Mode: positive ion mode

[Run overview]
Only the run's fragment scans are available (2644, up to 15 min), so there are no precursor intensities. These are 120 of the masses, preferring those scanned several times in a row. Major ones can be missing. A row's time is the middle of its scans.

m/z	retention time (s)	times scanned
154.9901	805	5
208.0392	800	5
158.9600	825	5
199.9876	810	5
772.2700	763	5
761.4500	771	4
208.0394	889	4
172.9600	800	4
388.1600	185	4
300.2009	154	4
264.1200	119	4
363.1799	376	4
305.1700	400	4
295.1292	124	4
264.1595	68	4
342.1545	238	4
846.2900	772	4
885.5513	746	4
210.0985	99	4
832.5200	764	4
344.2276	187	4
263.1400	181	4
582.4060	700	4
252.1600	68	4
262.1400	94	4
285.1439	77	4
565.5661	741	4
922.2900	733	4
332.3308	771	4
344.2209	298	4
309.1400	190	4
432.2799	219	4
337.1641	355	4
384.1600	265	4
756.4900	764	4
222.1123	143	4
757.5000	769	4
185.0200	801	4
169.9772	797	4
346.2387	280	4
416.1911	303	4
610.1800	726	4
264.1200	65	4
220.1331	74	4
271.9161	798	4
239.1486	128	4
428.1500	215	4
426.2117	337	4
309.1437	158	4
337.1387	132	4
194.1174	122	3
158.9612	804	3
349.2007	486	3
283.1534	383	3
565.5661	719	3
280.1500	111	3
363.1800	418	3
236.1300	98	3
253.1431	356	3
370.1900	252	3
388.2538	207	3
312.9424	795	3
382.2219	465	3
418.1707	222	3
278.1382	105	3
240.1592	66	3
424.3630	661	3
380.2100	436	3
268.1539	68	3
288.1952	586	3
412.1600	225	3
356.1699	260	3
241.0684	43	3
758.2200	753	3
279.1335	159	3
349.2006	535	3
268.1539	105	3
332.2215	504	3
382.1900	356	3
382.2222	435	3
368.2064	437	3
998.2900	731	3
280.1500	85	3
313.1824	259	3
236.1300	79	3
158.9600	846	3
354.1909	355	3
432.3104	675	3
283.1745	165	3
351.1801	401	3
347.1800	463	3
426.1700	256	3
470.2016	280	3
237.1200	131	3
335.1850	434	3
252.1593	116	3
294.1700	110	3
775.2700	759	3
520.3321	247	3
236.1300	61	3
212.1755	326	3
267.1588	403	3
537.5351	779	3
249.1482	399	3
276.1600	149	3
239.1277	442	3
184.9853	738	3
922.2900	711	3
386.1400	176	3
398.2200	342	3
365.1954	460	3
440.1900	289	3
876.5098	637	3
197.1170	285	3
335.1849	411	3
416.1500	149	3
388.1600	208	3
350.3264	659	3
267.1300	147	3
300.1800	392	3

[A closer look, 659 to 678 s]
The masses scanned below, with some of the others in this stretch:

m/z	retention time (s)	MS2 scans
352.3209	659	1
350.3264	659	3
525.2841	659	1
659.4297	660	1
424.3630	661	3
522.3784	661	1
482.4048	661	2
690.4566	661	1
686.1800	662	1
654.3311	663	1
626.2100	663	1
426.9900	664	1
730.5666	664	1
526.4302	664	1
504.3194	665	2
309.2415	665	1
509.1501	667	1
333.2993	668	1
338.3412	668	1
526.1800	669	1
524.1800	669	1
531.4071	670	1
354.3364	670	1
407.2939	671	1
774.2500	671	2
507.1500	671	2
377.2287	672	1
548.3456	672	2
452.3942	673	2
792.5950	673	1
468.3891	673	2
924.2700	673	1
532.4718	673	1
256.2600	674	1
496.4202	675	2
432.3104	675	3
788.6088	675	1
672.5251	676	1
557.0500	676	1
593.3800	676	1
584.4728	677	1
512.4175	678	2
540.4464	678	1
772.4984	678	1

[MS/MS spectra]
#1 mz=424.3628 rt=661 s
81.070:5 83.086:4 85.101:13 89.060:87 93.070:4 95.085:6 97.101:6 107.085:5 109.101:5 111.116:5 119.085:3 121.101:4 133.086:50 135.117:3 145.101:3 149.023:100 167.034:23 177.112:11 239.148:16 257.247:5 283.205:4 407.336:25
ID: Composition C22H50NO6+; not identified further. Confidence 0.99. Likely class: Organooxygen compounds.
Assigned peaks:
- 81.070: C6H9+
- 85.101: C6H13+
- 95.085: C7H11+
- 97.101: C7H13+
- 107.085: C8H11+
- 109.101: C8H13+
- 111.116: C8H15+
- 239.148: C10H23O6+
- 407.336: C22H47O6+ loss of NH3

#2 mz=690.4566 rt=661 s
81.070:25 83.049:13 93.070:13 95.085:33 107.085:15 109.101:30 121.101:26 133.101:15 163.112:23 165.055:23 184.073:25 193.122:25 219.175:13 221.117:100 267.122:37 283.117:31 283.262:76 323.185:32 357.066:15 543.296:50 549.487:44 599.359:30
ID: Tentative composition C39H64NO9+. Confidence 0.57.
Assigned peaks:
- 81.070: C6H9+
- 83.049: C5H7O+
- 93.070: C7H9+
- 95.085: C7H11+
- 107.085: C8H11+
- 109.101: C8H13+
- 163.112: C11H15O+
- 165.055: C9H9O3+
- 193.122: C12H17O2+
- 219.175: C15H23O+
- 221.117: C13H17O3+
- 267.122: C14H19O5+
- 283.117: C14H19O6+
- 283.262: C18H35O2+
- 323.185: C18H27O5+
Ranked candidates for C39H60O9 [M+NH4]+:
- CC=C(C)C(=O)OC1C(OC(C)=O)C(C)(C)CC2C3=CCC4C5(C)CCC(O)C(C)(C)C5CCC4(C)C3(C)C(OC(C)=O)C(O)C21CO 0.15
- COC1C=C2C(CCC(OC(=O)CCC(=O)O)C2(C)C)C2(C)CCC3(C)C(C(C)CC(C=C(C)C)OC(=O)CCC(=O)O)CCC3(C)C12 0.03
- something else 0.82

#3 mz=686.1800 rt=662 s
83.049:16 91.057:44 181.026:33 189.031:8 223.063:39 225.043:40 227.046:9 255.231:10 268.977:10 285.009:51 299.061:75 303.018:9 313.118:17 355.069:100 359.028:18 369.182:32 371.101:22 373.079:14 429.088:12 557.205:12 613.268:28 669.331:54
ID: Likely siloxane background ion. Confidence 0.95.

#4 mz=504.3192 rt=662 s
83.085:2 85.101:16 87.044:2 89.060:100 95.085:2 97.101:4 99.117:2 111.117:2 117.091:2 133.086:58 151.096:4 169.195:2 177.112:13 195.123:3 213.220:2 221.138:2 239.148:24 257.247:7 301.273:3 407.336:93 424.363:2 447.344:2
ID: Likely C12-alkyl-5-ethoxy-sulfate, CCCCCCCCCCCCOCCOCCOCCOCCOCCOS(=O)(=O)O or a close isomer (C22H46O9S, [M+NH4]+). Confidence 0.74. Likely class: Organic sulfuric acids and derivatives.
Assigned peaks:
- 85.101: C6H13+
- 89.060: C4H9O2+
- 97.101: C7H13+
- 177.112: C8H17O4+
- 239.148: C10H23O6+
- 257.247: C16H33O2+
- 407.336: C22H47O6+ loss of H3NO3S

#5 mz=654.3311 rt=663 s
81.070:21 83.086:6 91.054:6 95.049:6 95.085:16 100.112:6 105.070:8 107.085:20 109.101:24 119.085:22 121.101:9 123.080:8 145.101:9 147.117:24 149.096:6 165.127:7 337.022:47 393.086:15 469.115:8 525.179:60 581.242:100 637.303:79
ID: Tentatively CC(C)(C)c1ccc(OP2(=O)OCC3(CO2)COP(=O)(Oc2ccc(C(C)(C)C)cc2C(C)(C)C)OC3)c(C(C)(C)C)c1 (C33H50O8P2, [M+NH4]+). Confidence 0.59.
Assigned peaks:
- 81.070: C6H9+
- 83.086: C6H11+
- 91.054: C7H7+
- 95.049: C6H7O+
- 95.085: C7H11+
- 105.070: C8H9+
- 107.085: C8H11+
- 109.101: C8H13+
- 119.085: C9H11+
- 123.080: C8H11O+
- 147.117: C11H15+
- 149.096: C10H13O+
- 165.127: C11H17O+
- 337.022: C11H15O8P2+
- 393.086: C15H23O8P2+
- 469.115: C21H27O8P2+
- 525.179: C25H35O8P2+
- 581.242: C29H43O8P2+ loss of C4H11N
- 637.303: C33H51O8P2+ loss of NH3
Ranked candidates for C33H50O8P2 [M+NH4]+:
- CC(C)(C)c1ccc(OP2(=O)OCC3(CO2)COP(=O)(Oc2ccc(C(C)(C)C)cc2C(C)(C)C)OC3)c(C(C)(C)C)c1 0.59
- something else 0.41

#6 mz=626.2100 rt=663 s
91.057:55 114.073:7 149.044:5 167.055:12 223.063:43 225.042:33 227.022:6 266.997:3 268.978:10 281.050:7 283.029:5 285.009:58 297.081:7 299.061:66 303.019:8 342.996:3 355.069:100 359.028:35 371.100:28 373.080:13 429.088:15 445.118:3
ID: Likely siloxane background ion. Confidence 0.95.

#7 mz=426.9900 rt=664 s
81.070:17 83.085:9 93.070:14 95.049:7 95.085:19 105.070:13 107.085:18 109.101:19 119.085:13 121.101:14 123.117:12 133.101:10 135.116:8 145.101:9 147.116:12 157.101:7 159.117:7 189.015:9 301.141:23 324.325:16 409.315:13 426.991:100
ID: By mass alone: 159.117 C12H15+, 157.101 C12H13+, 147.116 C11H15+, 135.116 C10H15+, 123.117 C9H15+, 119.085 C9H11+, 109.101 C8H13+, 107.085 C8H11+, 105.070 C8H9+, 95.085 C7H11+, 95.049 C6H7O+, 93.070 C7H9+, 83.085 C6H11+, 81.070 C6H9+. No formula scored well. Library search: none.

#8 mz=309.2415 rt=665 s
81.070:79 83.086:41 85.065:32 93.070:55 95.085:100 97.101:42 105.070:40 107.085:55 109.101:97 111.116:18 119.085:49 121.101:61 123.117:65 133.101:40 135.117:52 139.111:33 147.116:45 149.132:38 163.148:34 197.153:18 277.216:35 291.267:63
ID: Tentatively the lipid MG 16:2 (C19H34O4, [M+H-H2O]+). Confidence 0.56.
Assigned peaks:
- 81.070: C6H9+
- 83.086: C6H11+
- 85.065: C5H9O+
- 93.070: C7H9+
- 95.085: C7H11+
- 97.101: C7H13+
- 105.070: C8H9+
- 107.085: C8H11+
- 109.101: C8H13+
- 111.116: C8H15+
- 119.085: C9H11+
- 123.117: C9H15+
- 135.117: C10H15+
- 139.111: C9H15O+
- 147.116: C11H15+
- 149.132: C11H17+
- 163.148: C12H19+
- 197.153: C12H21O2+
- 277.216: C18H29O2+ loss of CH4O

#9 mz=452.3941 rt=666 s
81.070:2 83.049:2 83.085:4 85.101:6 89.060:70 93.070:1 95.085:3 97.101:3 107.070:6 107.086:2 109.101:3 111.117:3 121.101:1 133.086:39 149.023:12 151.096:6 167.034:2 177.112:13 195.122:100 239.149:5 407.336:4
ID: C24H54NO6+; most likely C24H50O6 as [M+NH4]+. No structure assigned. Confidence 0.88.
Assigned peaks:
- 85.101: C6H13+
- 107.070: C4H11O3+
- 151.096: C6H15O4+
- 195.122: C8H19O5+
- 239.149: C10H23O6+
Ranked candidates for C24H50O6 [M+NH4]+:
- CCCCCCCCCCCCCCOCCOCCOCCOCCOCCO 0.10
- something else 0.90

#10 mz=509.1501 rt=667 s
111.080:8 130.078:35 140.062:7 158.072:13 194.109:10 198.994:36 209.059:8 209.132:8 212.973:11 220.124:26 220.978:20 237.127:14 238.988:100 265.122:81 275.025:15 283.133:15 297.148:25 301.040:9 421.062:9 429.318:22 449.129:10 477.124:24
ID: Probably not a sample metabolite as such: calcium adduct ion, CaC15H32N3O12Na+. Confidence 0.51.

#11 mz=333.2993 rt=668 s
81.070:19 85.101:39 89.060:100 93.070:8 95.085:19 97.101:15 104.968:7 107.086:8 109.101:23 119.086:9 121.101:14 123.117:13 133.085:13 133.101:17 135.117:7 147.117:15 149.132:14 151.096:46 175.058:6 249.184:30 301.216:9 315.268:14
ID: [M+H]+ of C19H40O4; a weak lead is 2-[2-(2-tridecoxyethoxy)ethoxy]ethanol, CCCCCCCCCCCCCOCCOCCOCCO or something close to it. Confidence 0.51. Likely class: Organooxygen compounds.
Assigned peaks:
- 81.070: C6H9+
- 85.101: C6H13+
- 93.070: C7H9+
- 95.085: C7H11+
- 97.101: C7H13+
- 107.086: C8H11+
- 109.101: C8H13+
- 119.086: C9H11+
- 123.117: C9H15+
- 135.117: C10H15+
- 147.117: C11H15+
- 149.132: C11H17+
- 151.096: C6H15O4+
Ranked candidates for C19H40O4 [M+H]+:
- 2-[2-(2-tridecoxyethoxy)ethoxy]ethanol, CCCCCCCCCCCCCOCCOCCOCCO 0.27
- something else 0.73

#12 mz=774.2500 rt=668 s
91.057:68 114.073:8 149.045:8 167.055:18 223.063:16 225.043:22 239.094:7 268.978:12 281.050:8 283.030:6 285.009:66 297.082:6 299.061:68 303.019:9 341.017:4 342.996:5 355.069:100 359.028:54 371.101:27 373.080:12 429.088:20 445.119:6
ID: Likely siloxane background ion. Confidence 0.95.

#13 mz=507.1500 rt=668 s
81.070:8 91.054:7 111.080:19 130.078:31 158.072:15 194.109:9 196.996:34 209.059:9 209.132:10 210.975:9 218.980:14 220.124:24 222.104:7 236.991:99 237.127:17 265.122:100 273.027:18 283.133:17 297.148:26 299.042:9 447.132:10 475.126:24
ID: Probably not a sample metabolite as such: calcium adduct ion, CaC15H35N2O12S+. Confidence 0.63.

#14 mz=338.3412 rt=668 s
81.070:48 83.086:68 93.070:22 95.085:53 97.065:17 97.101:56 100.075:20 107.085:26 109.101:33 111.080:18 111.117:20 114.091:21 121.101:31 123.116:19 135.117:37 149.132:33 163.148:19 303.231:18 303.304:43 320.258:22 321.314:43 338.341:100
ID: C22H44NO+; most likely C22H43NO as [M+H]+. No structure assigned. Confidence 0.95. Likely class: Fatty Acyls.
Assigned peaks:
- 81.070: C6H9+
- 83.086: C6H11+
- 93.070: C7H9+
- 95.085: C7H11+
- 97.065: C6H9O+
- 97.101: C7H13+
- 100.075: C5H10NO+
- 107.085: C8H11+
- 109.101: C8H13+
- 111.080: C7H11O+
- 111.117: C8H15+
- 114.091: C6H12NO+
- 123.116: C9H15+
- 135.117: C10H15+
- 149.132: C11H17+
- 163.148: C12H19+
- 303.304: C22H39+ loss of H2O + NH3
- 321.314: C22H41O+ loss of NH3
- 338.341: C22H44NO+ precursor

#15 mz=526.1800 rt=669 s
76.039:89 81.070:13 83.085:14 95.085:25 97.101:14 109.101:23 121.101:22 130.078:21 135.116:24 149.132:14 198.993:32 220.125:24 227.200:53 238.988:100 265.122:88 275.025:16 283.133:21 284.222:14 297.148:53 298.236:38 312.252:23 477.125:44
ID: By mass alone: 149.132 C11H17+, 135.116 C10H15+, 109.101 C8H13+, 97.101 C7H13+, 95.085 C7H11+, 83.085 C6H11+, 81.070 C6H9+, 76.039 C2H6NO2+. No formula scored well. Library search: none.

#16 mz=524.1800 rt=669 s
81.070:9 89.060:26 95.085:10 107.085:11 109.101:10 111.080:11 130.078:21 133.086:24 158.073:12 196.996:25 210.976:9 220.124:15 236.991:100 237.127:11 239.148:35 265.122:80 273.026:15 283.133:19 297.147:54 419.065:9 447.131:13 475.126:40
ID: By mass alone: 111.080 C7H11O+, 109.101 C8H13+, 107.085 C8H11+, 95.085 C7H11+, 89.060 C4H9O2+, 81.070 C6H9+. Often a marker: 89.060 (polyethylene glycol unit); isomers are possible. Formula candidates: C21H34NO12S+ 0.13. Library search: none.

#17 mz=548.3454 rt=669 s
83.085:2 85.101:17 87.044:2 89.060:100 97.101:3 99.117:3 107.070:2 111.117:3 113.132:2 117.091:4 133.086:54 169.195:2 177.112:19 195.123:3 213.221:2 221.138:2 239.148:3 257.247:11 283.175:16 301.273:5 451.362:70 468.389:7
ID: [M+NH4]+ of C24H50O10S; a weak lead is CCCCCCCCCCCCOCCOCCOCCOCCOCCOCCOS(=O)(=O)O or something close to it. Confidence 0.70. Likely class: Organic sulfuric acids and derivatives.
Assigned peaks:
- 85.101: C6H13+
- 89.060: C4H9O2+
- 117.091: C6H13O2+
- 177.112: C8H17O4+
- 257.247: C16H33O2+
- 283.175: C12H27O7+
- 301.273: C18H37O3+
- 451.362: C24H51O7+ loss of H3NO3S

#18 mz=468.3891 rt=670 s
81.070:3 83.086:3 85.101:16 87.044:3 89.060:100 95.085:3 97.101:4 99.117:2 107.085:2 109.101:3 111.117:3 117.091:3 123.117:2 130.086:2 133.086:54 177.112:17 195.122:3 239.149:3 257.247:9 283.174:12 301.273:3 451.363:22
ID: C24H54NO7+; most likely C24H50O7 as [M+NH4]+. No structure assigned. Confidence 0.81. Likely class: Organooxygen compounds.
Assigned peaks:
- 85.101: C6H13+
- 97.101: C7H13+
- 257.247: C16H33O2+
- 283.174: C12H27O7+
- 451.363: C24H51O7+ loss of NH3
Ranked candidates for C24H50O7 [M+NH4]+:
- Hexaethylene glycol monododecyl ether, CCCCCCCCCCCCOCCOCCOCCOCCOCCOCCO 0.38
- CCCCCCCCCCC(C)OCCOCCOCCOCCOCCOCCO (in silico) 0.05
- something else 0.57

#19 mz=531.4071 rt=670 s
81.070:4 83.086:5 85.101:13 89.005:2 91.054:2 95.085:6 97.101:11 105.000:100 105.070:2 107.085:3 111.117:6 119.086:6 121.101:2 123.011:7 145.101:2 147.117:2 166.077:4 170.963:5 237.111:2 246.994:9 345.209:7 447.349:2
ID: C30H59O5S+; most likely C30H58O5S as [M+H]+. No structure assigned. Confidence 0.97. Likely class: Carboxylic acids and derivatives.
Assigned peaks:
- 81.070: C6H9+
- 83.086: C6H11+
- 85.101: C6H13+
- 95.085: C7H11+
- 97.101: C7H13+
- 105.000: C3H5O2S+
- 111.117: C8H15+
- 119.086: C9H11+
- 123.011: C3H7O3S+
- 345.209: C18H33O4S+
Ranked candidates for C30H58O5S [M+H]+:
- Didodecyl 3,3'-sulphinylbispropionate, CCCCCCCCCCCCOC(=O)CC[S+]([O-])CCC(=O)OCCCCCCCCCCCC 0.23
- CCCCCCCCCCCCOC(=O)CCSCCC(=O)OCCCCCCCCCCCCO (in silico) 0.08
- CCCCCCCCCCCCOC(=O)CCSCC(O)C(=O)OCCCCCCCCCCCC 0.04
- CCCCCCCCCCCCOC(=O)CCSCCC(=O)OCCCCCCC(O)CCCCC 0.04
- something else 0.61

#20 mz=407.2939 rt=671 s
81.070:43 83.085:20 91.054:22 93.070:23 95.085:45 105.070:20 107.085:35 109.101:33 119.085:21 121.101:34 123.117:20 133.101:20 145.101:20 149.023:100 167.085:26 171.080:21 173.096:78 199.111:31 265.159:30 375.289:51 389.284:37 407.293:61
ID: Tentative composition C28H39O2+. Confidence 0.82.
Assigned peaks:
- 81.070: C6H9+
- 83.085: C6H11+
- 91.054: C7H7+
- 93.070: C7H9+
- 95.085: C7H11+
- 105.070: C8H9+
- 107.085: C8H11+
- 109.101: C8H13+
- 119.085: C9H11+
- 123.117: C9H15+
- 167.085: C13H11+
- 171.080: C12H11O+
- 173.096: C12H13O+
- 199.111: C14H15O+
- 265.159: C19H21O+
- 389.284: C28H37O+ loss of H2O
- 407.293: C28H39O2+ precursor

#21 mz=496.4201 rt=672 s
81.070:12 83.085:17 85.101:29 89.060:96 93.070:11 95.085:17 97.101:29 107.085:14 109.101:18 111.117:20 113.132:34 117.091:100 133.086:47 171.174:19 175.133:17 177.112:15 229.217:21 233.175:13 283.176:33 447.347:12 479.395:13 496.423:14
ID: C26H58NO7+; most likely C26H54O7 as [M+NH4]+. No structure assigned. Confidence 0.98. Likely class: Organooxygen compounds.
Assigned peaks:
- 81.070: C6H9+
- 83.085: C6H11+
- 85.101: C6H13+
- 93.070: C7H9+
- 95.085: C7H11+
- 97.101: C7H13+
- 107.085: C8H11+
- 109.101: C8H13+
- 111.117: C8H15+
- 113.132: C8H17+
- 117.091: C6H13O2+
- 171.174: C11H23O+
- 175.133: C9H19O3+
- 283.176: C12H27O7+
- 479.395: C26H55O7+ loss of NH3
- 496.423: C26H58NO7+ precursor
Ranked candidates for C26H54O7 [M+NH4]+:
- CCCCCCCCOCC(C)OCC(C)OCC(C)OCC(C)OCC(C)OCC(C)O (in silico) 0.07
- 3,6,9,12,15,18-Hexaoxadotriacontan-1-ol, CCCCCCCCCCCCCCOCCOCCOCCOCCOCCOCCO 0.04
- something else 0.89

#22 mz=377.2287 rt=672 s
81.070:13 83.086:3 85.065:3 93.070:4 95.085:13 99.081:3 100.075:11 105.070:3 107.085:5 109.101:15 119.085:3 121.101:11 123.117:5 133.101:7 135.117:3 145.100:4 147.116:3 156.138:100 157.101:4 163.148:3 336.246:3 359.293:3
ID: Tentative composition C20H34NaO5+. This ion alone may not settle the call. Much of the strong signal is not assigned to this ion.

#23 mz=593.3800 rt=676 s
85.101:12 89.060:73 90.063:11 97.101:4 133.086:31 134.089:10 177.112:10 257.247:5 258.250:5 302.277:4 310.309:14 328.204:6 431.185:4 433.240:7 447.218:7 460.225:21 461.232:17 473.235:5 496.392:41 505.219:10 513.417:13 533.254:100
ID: By mass alone: 89.060 C4H9O2+, 85.101 C6H13+. Often a marker: 89.060 (polyethylene glycol unit); isomers are possible. No formula scored well. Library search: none.

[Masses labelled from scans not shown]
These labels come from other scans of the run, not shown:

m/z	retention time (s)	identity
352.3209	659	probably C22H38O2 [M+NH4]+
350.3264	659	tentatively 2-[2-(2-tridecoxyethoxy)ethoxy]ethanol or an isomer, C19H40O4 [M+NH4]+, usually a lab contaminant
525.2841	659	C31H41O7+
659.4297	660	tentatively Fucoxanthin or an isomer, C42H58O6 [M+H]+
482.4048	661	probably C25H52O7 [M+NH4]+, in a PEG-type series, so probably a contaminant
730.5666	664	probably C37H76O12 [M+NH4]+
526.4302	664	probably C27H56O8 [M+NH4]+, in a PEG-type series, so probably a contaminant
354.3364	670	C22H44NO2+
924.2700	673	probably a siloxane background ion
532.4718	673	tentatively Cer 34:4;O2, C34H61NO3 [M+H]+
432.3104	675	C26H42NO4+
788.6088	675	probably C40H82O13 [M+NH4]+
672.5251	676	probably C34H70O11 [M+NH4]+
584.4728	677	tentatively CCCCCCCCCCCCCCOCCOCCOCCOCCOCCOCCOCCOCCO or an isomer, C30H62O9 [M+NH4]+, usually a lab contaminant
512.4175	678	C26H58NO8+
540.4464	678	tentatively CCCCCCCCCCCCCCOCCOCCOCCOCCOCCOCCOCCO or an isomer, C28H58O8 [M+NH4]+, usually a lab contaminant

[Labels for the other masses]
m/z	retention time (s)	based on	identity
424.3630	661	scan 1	C22H50NO6+, in a PEG-type series, so probably a contaminant
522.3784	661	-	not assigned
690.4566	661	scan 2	tentatively C39H64NO9+
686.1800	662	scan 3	probably a siloxane background ion
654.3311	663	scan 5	tentatively CC(C)(C)c1ccc(OP2(=O)OCC3(CO2)COP(=O)(Oc2ccc(C(C)(C)C)cc2C(C)(C)C)OC3)c(C(C)(C)C)c1, C33H50O8P2 [M+NH4]+, usually a lab contaminant
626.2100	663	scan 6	probably a siloxane background ion
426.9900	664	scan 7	not assigned
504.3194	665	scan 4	likely C12-alkyl-5-ethoxy-sulfate or an isomer, C22H46O9S [M+NH4]+, usually a lab contaminant
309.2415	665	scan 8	tentatively MG 16:2, C19H34O4 [M+H-H2O]+
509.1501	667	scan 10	probably a calcium adduct ion
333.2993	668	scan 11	tentatively 2-[2-(2-tridecoxyethoxy)ethoxy]ethanol or an isomer, C19H40O4 [M+H]+, usually a lab contaminant
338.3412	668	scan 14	probably C22H43NO [M+H]+
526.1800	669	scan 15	not assigned
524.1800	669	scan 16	not assigned
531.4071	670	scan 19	probably C30H58O5S [M+H]+
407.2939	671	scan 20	tentatively C28H39O2+
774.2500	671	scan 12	probably a siloxane background ion
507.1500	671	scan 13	probably a calcium adduct ion
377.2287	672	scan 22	tentatively C20H34NaO5+ (the spectrum may be mixed)
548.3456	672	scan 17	tentatively CCCCCCCCCCCCOCCOCCOCCOCCOCCOCCOS(=O)(=O)O or an isomer, C24H50O10S [M+NH4]+, usually a lab contaminant
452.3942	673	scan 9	probably C24H50O6 [M+NH4]+, in a PEG-type series, so probably a contaminant
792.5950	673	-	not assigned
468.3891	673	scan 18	probably C24H50O7 [M+NH4]+, in a PEG-type series, so probably a contaminant
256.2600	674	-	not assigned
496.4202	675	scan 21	probably C26H54O7 [M+NH4]+, in a PEG-type series, so probably a contaminant
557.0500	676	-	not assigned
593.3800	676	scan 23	not assigned
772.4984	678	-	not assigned